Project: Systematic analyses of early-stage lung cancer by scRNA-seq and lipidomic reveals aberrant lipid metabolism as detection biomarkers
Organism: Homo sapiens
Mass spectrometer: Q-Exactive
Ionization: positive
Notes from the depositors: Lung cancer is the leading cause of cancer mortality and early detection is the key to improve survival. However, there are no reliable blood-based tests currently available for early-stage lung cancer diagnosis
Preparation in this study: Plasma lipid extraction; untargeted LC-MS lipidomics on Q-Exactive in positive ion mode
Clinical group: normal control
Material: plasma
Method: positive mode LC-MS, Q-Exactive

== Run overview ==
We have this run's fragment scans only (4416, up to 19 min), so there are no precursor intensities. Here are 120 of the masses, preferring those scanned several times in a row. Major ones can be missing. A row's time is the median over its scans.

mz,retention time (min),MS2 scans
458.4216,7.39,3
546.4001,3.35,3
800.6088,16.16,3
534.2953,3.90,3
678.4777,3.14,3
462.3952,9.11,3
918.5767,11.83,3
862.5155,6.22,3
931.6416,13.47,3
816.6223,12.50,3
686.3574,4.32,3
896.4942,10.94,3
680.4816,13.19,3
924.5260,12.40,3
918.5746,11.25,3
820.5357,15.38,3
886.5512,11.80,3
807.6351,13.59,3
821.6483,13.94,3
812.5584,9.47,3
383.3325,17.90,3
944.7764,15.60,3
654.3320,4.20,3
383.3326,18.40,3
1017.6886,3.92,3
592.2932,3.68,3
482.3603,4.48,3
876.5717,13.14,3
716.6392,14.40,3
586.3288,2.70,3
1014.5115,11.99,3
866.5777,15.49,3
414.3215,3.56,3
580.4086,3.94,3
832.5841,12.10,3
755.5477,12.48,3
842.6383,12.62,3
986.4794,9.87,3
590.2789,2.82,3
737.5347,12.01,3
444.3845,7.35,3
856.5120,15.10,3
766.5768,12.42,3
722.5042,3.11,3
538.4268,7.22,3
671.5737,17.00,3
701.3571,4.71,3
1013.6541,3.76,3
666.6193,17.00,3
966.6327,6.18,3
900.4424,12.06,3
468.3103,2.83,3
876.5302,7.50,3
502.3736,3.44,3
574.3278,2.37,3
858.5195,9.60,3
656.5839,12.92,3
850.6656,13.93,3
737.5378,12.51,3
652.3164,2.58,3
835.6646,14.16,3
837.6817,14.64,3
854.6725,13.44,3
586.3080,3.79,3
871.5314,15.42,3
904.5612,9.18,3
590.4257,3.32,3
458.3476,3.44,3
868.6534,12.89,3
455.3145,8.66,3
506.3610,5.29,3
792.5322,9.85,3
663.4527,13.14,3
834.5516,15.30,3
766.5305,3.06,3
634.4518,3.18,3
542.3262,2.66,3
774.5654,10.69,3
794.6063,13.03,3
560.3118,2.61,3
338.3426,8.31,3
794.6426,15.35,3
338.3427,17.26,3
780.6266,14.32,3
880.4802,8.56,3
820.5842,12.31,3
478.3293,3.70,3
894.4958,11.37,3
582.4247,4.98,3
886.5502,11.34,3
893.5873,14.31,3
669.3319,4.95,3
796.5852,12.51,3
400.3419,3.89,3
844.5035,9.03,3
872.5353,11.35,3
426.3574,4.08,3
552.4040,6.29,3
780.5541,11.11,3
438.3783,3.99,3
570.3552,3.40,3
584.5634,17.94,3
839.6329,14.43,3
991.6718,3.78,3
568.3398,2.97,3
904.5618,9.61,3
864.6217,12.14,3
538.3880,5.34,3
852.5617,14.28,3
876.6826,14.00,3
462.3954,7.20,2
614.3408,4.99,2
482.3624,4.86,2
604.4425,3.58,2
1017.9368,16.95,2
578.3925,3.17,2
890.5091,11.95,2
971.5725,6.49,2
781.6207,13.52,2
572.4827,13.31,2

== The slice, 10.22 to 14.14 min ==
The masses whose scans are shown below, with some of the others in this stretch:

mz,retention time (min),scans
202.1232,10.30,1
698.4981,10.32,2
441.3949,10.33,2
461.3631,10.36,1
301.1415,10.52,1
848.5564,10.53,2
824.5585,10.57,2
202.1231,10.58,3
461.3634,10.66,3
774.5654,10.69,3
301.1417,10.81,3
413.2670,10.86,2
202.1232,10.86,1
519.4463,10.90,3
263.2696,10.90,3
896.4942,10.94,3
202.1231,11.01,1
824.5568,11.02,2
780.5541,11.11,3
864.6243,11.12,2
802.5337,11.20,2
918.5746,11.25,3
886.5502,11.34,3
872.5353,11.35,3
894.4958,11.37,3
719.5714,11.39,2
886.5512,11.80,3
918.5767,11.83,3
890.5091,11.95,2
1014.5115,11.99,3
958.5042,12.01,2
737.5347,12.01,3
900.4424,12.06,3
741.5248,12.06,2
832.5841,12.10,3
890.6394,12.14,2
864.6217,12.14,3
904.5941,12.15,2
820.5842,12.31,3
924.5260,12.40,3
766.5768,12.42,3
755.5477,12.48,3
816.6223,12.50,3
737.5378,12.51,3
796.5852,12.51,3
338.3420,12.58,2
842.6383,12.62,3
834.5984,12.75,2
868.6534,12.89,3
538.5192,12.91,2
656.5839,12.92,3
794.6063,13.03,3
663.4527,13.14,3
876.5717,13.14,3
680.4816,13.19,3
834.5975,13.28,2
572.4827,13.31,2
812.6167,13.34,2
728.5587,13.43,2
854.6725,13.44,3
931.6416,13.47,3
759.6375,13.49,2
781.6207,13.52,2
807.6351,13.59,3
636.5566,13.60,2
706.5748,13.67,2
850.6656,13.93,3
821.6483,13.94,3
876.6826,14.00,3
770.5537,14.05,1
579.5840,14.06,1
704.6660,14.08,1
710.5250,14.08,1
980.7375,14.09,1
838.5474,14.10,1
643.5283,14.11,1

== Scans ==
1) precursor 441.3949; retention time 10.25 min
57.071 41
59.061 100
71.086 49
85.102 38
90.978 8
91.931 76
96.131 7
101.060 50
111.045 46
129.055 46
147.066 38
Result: Likely formula C27H52O4 ([M+H]+, ion C27H53O4+). Likely class: Fatty Acyls.
Structure candidates for C27H52O4 [M+H]+, most likely first:
CCCCCCCCCCCCCOC(=O)CCCCC(=O)OCCCCCCCC (in silico), p=0.14
none of these, p=0.86
Peak formulas, by exact mass:
m/z 57.071 C4H9+
m/z 71.086 C5H11+
m/z 85.102 C6H13+
m/z 101.060 C5H9O2+
m/z 111.045 C6H7O2+
m/z 129.055 C6H9O3+
m/z 147.066 C6H11O4+

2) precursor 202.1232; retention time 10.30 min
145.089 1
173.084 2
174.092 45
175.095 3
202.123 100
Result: Tentatively 6-ethoxy-2,4-dimethylquinoline, CCOc1ccc2nc(C)cc(C)c2c1 (C13H15NO, [M+H]+).
Structure candidates for C13H15NO [M+H]+, most likely first:
6-ethoxy-2,4-dimethylquinoline, CCOc1ccc2nc(C)cc(C)c2c1, p=0.66
none of these, p=0.34
Peak formulas, by exact mass:
m/z 174.092 C11H12NO+ loss of C2H4
m/z 202.123 precursor

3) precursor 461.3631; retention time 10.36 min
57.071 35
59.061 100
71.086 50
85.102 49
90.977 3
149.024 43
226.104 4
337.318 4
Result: Ion formula C29H49O4+; adduct and structure open. Likely class: Benzene and substituted derivatives.
Peak formulas, by exact mass:
m/z 57.071 C4H9+
m/z 71.086 C5H11+
m/z 85.102 C6H13+
m/z 149.024 C8H5O3+

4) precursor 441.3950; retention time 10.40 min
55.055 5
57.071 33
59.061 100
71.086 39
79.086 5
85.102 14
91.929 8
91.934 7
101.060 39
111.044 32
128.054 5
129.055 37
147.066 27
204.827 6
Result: Likely formula C27H52O4 ([M+H]+, ion C27H53O4+). Likely class: Fatty Acyls.
Structure candidates for C27H52O4 [M+H]+, most likely first:
CCCCCCCCCCCCCOC(=O)CCCCC(=O)OCCCCCCCC (in silico), p=0.14
none of these, p=0.86
Peak formulas, by exact mass:
m/z 55.055 C4H7+
m/z 57.071 C4H9+
m/z 71.086 C5H11+
m/z 85.102 C6H13+
m/z 101.060 C5H9O2+
m/z 111.044 C6H7O2+
m/z 129.055 C6H9O3+
m/z 147.066 C6H11O4+

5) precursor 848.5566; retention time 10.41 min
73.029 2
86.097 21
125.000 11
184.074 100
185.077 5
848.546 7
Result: Tentatively the lipid PC 38:4 (C46H84NO8P, [M+K]+). Another ion of the same compound would help confirm this.
Peak formulas, by exact mass:
m/z 86.097 C5H12N+

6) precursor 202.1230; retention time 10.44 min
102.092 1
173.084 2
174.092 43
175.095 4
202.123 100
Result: Tentatively 6-ethoxy-2,4-dimethylquinoline, CCOc1ccc2nc(C)cc(C)c2c1 (C13H15NO, [M+H]+).
Structure candidates for C13H15NO [M+H]+, most likely first:
6-ethoxy-2,4-dimethylquinoline, CCOc1ccc2nc(C)cc(C)c2c1, p=0.66
none of these, p=0.34
Peak formulas, by exact mass:
m/z 174.092 C11H12NO+ loss of C2H4
m/z 202.123 precursor

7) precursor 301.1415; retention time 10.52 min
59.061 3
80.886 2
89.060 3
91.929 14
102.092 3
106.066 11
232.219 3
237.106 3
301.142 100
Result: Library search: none. No formula scored well. Fragments with one fitting formula: 106.066 C7H8N+, 89.060 C4H9O2+, 59.061 C2H7N2+.

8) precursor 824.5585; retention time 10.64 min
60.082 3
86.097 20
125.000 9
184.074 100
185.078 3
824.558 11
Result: Ion formula probably C44H84KNO8P+. Another ion of the same compound would help confirm this.
Peak formulas, by exact mass:
m/z 86.097 C5H12N+
m/z 824.558 precursor

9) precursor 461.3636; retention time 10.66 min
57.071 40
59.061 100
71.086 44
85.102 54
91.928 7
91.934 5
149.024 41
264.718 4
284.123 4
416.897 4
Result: Ion formula C29H49O4+; adduct and structure open. Likely class: Benzene and substituted derivatives.
Peak formulas, by exact mass:
m/z 57.071 C4H9+
m/z 71.086 C5H11+
m/z 85.102 C6H13+
m/z 149.024 C8H5O3+

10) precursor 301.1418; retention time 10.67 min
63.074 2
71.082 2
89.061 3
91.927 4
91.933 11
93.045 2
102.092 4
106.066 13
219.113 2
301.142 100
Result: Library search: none. No formula scored well. Fragments with one fitting formula: 106.066 C7H8N+, 89.061 C4H9O2+.

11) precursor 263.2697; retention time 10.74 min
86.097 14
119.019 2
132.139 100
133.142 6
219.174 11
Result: Ion formula probably C14H35N2O2+.
Peak formulas, by exact mass:
m/z 86.097 C5H12N+
m/z 132.139 C7H18NO+

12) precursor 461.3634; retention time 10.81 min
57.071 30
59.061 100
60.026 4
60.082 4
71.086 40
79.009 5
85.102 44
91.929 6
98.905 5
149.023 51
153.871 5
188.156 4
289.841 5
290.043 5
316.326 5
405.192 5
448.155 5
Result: Ion formula C29H49O4+; adduct and structure open. A better scan would help confirm this.
Peak formulas, by exact mass:
m/z 57.071 C4H9+
m/z 71.086 C5H11+
m/z 85.102 C6H13+
m/z 149.023 C8H5O3+

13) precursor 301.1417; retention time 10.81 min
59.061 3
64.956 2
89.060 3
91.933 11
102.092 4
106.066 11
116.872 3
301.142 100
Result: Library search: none. No formula scored well. Fragments with one fitting formula: 106.066 C7H8N+, 89.060 C4H9O2+, 59.061 C2H7N2+.

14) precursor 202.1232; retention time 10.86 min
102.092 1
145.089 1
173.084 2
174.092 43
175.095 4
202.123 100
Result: Tentatively 6-ethoxy-2,4-dimethylquinoline, CCOc1ccc2nc(C)cc(C)c2c1 (C13H15NO, [M+H]+).
Structure candidates for C13H15NO [M+H]+, most likely first:
6-ethoxy-2,4-dimethylquinoline, CCOc1ccc2nc(C)cc(C)c2c1, p=0.66
none of these, p=0.34
Peak formulas, by exact mass:
m/z 174.092 C11H12NO+ loss of C2H4
m/z 202.123 precursor

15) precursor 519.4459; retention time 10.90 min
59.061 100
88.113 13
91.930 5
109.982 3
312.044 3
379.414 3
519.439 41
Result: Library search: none. No formula scored well. Fragments with one fitting formula: 88.113 C5H14N+, 59.061 C2H7N2+.

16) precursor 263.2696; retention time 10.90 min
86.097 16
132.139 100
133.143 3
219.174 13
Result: Ion formula probably C14H35N2O2+.
Peak formulas, by exact mass:
m/z 86.097 C5H12N+
m/z 132.139 C7H18NO+

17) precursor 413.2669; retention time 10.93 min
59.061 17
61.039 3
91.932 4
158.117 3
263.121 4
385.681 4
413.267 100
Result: Ion formula C24H38NaO4+; adduct and structure open. A better scan would help confirm this.

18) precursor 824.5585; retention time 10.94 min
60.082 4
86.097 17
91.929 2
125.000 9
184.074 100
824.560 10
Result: Probably PC 36:2, C44H84NO8P, as [M+K]+. Another ion of the same compound would help confirm this.
Peak formulas, by exact mass:
m/z 86.097 C5H12N+
m/z 824.560 precursor

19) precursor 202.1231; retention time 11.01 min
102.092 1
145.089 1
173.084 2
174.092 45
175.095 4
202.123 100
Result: Tentatively 6-ethoxy-2,4-dimethylquinoline, CCOc1ccc2nc(C)cc(C)c2c1 (C13H15NO, [M+H]+).
Structure candidates for C13H15NO [M+H]+, most likely first:
6-ethoxy-2,4-dimethylquinoline, CCOc1ccc2nc(C)cc(C)c2c1, p=0.66
none of these, p=0.34
Peak formulas, by exact mass:
m/z 174.092 C11H12NO+ loss of C2H4
m/z 202.123 precursor

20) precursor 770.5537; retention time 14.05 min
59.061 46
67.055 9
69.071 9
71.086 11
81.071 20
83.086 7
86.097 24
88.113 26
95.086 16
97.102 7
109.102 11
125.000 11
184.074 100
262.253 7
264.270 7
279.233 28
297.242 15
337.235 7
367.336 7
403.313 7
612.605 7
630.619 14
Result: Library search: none. No formula scored well. Fragments with one fitting formula: 109.102 C8H13+, 97.102 C7H13+, 95.086 C7H11+, 88.113 C5H14N+, 86.097 C5H12N+, 83.086 C6H11+, 81.071 C6H9+, 71.086 C5H11+, 69.071 C5H9+, 67.055 C5H7+, 59.061 C2H7N2+.

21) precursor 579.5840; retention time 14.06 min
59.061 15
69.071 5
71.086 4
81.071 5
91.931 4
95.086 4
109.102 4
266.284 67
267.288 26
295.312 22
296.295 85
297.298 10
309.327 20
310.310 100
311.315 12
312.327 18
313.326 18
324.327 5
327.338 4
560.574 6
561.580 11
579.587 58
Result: [M+H]+ of C37H74N2O2; a weak lead is N-[2-(heptadecanoylamino)ethyl]octadecanamide, CCCCCCCCCCCCCCCCCC(=O)NCCNC(=O)CCCCCCCCCCCCCCCC or something close to it. Likely class: Fatty Acyls.
Peak formulas, by exact mass:
m/z 59.061 C2H7N2+
m/z 69.071 C5H9+
m/z 71.086 C5H11+
m/z 81.071 C6H9+
m/z 95.086 C7H11+
m/z 266.284 C18H36N+
m/z 295.312 C19H39N2+
m/z 296.295 C19H38NO+
m/z 309.327 C20H41N2+
m/z 310.310 C20H40NO+
m/z 312.327 C20H42NO+
m/z 324.327 C21H42NO+
m/z 327.338 C20H43N2O+
m/z 579.587 precursor

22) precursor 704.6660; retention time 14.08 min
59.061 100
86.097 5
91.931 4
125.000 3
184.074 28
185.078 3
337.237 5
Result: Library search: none. Formula candidates: C44H86N3O3+ 0.40. Fragments with one fitting formula: 86.097 C5H12N+, 59.061 C2H7N2+.

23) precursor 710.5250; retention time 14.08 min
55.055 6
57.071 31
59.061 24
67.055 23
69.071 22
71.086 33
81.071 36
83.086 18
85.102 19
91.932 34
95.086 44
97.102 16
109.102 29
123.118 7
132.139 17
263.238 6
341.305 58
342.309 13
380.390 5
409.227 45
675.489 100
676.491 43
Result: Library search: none. No formula scored well. Losses from the precursor: H2O + NH3 to 675.489. Fragments with one fitting formula: 132.139 C7H18NO+, 123.118 C9H15+, 109.102 C8H13+, 97.102 C7H13+, 95.086 C7H11+, 85.102 C6H13+, 83.086 C6H11+, 81.071 C6H9+, 71.086 C5H11+, 69.071 C5H9+, 67.055 C5H7+, 59.061 C2H7N2+, 57.071 C4H9+, 55.055 C4H7+.

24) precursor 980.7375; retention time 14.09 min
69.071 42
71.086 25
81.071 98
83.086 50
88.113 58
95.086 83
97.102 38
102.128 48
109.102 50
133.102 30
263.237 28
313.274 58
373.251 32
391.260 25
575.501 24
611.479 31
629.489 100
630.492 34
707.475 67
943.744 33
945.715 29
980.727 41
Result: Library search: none. No formula scored well. Fragments with one fitting formula: 109.102 C8H13+, 102.128 C6H16N+, 97.102 C7H13+, 95.086 C7H11+, 88.113 C5H14N+, 83.086 C6H11+, 81.071 C6H9+, 71.086 C5H11+, 69.071 C5H9+.

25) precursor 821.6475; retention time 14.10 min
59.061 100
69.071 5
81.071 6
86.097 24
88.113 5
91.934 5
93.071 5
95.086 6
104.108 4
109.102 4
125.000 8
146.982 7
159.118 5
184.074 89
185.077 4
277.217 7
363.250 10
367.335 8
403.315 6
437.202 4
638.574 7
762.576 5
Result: Likely formula C46H91N2O6P ([M+Na]+, ion C46H91N2NaO6P+).
Peak formulas, by exact mass:
m/z 59.061 C2H7N2+
m/z 69.071 C5H9+
m/z 81.071 C6H9+
m/z 86.097 C5H12N+
m/z 88.113 C5H14N+
m/z 93.071 C7H9+
m/z 95.086 C7H11+
m/z 104.108 C5H14NO+
m/z 159.118 C12H15+
m/z 762.576 C43H82NNaO6P+ loss of C3H9N

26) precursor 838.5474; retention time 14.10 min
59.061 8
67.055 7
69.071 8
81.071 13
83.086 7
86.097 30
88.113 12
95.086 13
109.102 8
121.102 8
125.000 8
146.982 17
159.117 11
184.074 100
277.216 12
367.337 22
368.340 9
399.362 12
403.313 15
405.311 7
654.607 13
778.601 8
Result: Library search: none. No formula scored well. Fragments with one fitting formula: 109.102 C8H13+, 95.086 C7H11+, 88.113 C5H14N+, 86.097 C5H12N+, 83.086 C6H11+, 81.071 C6H9+, 69.071 C5H9+, 67.055 C5H7+, 59.061 C2H7N2+.

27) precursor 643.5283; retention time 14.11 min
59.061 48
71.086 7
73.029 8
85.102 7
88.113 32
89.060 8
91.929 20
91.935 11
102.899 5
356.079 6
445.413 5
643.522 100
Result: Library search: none. No formula scored well. Fragments with one fitting formula: 89.060 C4H9O2+, 88.113 C5H14N+, 85.102 C6H13+, 73.029 C3H5O2+, 71.086 C5H11+, 59.061 C2H7N2+.

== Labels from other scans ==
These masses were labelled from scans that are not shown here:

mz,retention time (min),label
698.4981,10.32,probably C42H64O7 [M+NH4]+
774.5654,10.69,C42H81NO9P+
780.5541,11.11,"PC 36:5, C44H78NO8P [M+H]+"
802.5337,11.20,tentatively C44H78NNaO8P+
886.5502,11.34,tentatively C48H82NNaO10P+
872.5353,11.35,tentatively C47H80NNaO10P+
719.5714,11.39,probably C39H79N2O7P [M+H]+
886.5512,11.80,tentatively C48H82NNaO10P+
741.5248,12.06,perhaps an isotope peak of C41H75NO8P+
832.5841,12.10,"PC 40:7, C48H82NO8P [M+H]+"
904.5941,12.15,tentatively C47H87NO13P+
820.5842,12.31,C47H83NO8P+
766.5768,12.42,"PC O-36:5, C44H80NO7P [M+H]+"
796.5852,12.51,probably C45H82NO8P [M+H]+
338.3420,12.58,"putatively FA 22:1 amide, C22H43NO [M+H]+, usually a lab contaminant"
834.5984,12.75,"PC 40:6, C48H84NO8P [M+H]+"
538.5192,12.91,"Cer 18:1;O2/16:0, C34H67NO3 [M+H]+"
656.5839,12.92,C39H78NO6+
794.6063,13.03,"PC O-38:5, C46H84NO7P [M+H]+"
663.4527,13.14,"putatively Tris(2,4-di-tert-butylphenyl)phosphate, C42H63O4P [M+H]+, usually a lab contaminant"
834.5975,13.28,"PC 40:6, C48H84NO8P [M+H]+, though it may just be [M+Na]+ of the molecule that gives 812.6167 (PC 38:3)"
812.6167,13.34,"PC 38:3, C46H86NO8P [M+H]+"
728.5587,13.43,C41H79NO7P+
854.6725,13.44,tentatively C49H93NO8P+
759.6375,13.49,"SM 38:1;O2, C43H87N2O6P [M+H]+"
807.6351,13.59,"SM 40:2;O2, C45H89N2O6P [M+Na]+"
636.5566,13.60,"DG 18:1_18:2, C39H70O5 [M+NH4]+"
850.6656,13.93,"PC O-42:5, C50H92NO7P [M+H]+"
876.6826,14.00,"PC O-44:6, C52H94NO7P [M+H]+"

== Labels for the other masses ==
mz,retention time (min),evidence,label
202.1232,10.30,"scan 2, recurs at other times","tentatively 6-ethoxy-2,4-dimethylquinoline, C13H15NO [M+H]+ (perhaps background, or a peak's tail)"
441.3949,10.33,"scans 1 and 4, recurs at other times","probably C27H52O4 [M+H]+ (perhaps background, or a peak's tail)"
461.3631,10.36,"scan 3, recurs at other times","C29H49O4+ (perhaps background, or a peak's tail)"
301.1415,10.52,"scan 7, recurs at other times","not assigned (perhaps background, or a peak's tail)"
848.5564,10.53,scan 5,"tentatively PC 38:4, C46H84NO8P [M+K]+"
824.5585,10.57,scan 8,tentatively C44H84KNO8P+
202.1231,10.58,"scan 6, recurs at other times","tentatively 6-ethoxy-2,4-dimethylquinoline, C13H15NO [M+H]+ (perhaps background, or a peak's tail)"
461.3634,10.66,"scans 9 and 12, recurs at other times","C29H49O4+ (perhaps background, or a peak's tail)"
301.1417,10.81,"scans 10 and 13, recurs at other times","not assigned (perhaps background, or a peak's tail)"
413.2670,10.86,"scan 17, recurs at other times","probably C24H38NaO4+ (perhaps background, or a peak's tail)"
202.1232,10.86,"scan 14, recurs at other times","tentatively 6-ethoxy-2,4-dimethylquinoline, C13H15NO [M+H]+ (perhaps background, or a peak's tail)"
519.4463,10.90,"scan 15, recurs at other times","not assigned (perhaps background, or a peak's tail)"
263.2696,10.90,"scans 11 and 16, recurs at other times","tentatively C14H35N2O2+ (perhaps background, or a peak's tail)"
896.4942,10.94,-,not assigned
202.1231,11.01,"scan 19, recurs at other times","tentatively 6-ethoxy-2,4-dimethylquinoline, C13H15NO [M+H]+ (perhaps background, or a peak's tail)"
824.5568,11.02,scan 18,"likely PC 36:2, C44H84NO8P [M+K]+"
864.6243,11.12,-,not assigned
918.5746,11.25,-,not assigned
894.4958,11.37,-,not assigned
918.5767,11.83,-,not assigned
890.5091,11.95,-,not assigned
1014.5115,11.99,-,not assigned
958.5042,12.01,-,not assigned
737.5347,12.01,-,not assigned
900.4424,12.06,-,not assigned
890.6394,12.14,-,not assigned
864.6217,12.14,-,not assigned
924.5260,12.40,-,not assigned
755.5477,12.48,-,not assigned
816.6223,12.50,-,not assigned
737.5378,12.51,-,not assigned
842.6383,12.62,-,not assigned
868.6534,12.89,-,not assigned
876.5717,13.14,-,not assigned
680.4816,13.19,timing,"probably [M+NH4]+ of the molecule that gives 663.4527 (putatively Tris(2,4-di-tert-butylphenyl)phosphate), usually a lab contaminant"
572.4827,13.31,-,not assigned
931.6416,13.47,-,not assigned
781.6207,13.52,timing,probably [M+Na]+ of the molecule that gives 759.6375 (SM 38:1;O2)
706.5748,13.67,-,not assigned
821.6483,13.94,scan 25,probably C46H91N2O6P [M+Na]+
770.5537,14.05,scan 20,not assigned
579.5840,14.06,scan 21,"tentatively N-[2-(heptadecanoylamino)ethyl]octadecanamide or an isomer, C37H74N2O2 [M+H]+, usually a lab contaminant"
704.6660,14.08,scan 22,not assigned
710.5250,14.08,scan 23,not assigned
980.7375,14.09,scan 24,not assigned
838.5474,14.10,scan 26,not assigned
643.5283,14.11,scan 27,not assigned

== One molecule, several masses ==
- At 13.14 min, 2 masses probably come from one molecule, putatively Tris(2,4-di-tert-butylphenyl)phosphate (C42H63O4P), usually a lab contaminant: 663.4527 [M+H]+ and 680.4816 [M+NH4]+.
- At 13.49 min, 2 masses probably come from one molecule, SM 38:1;O2 (C43H87N2O6P): 759.6375 [M+H]+ and 781.6207 [M+Na]+.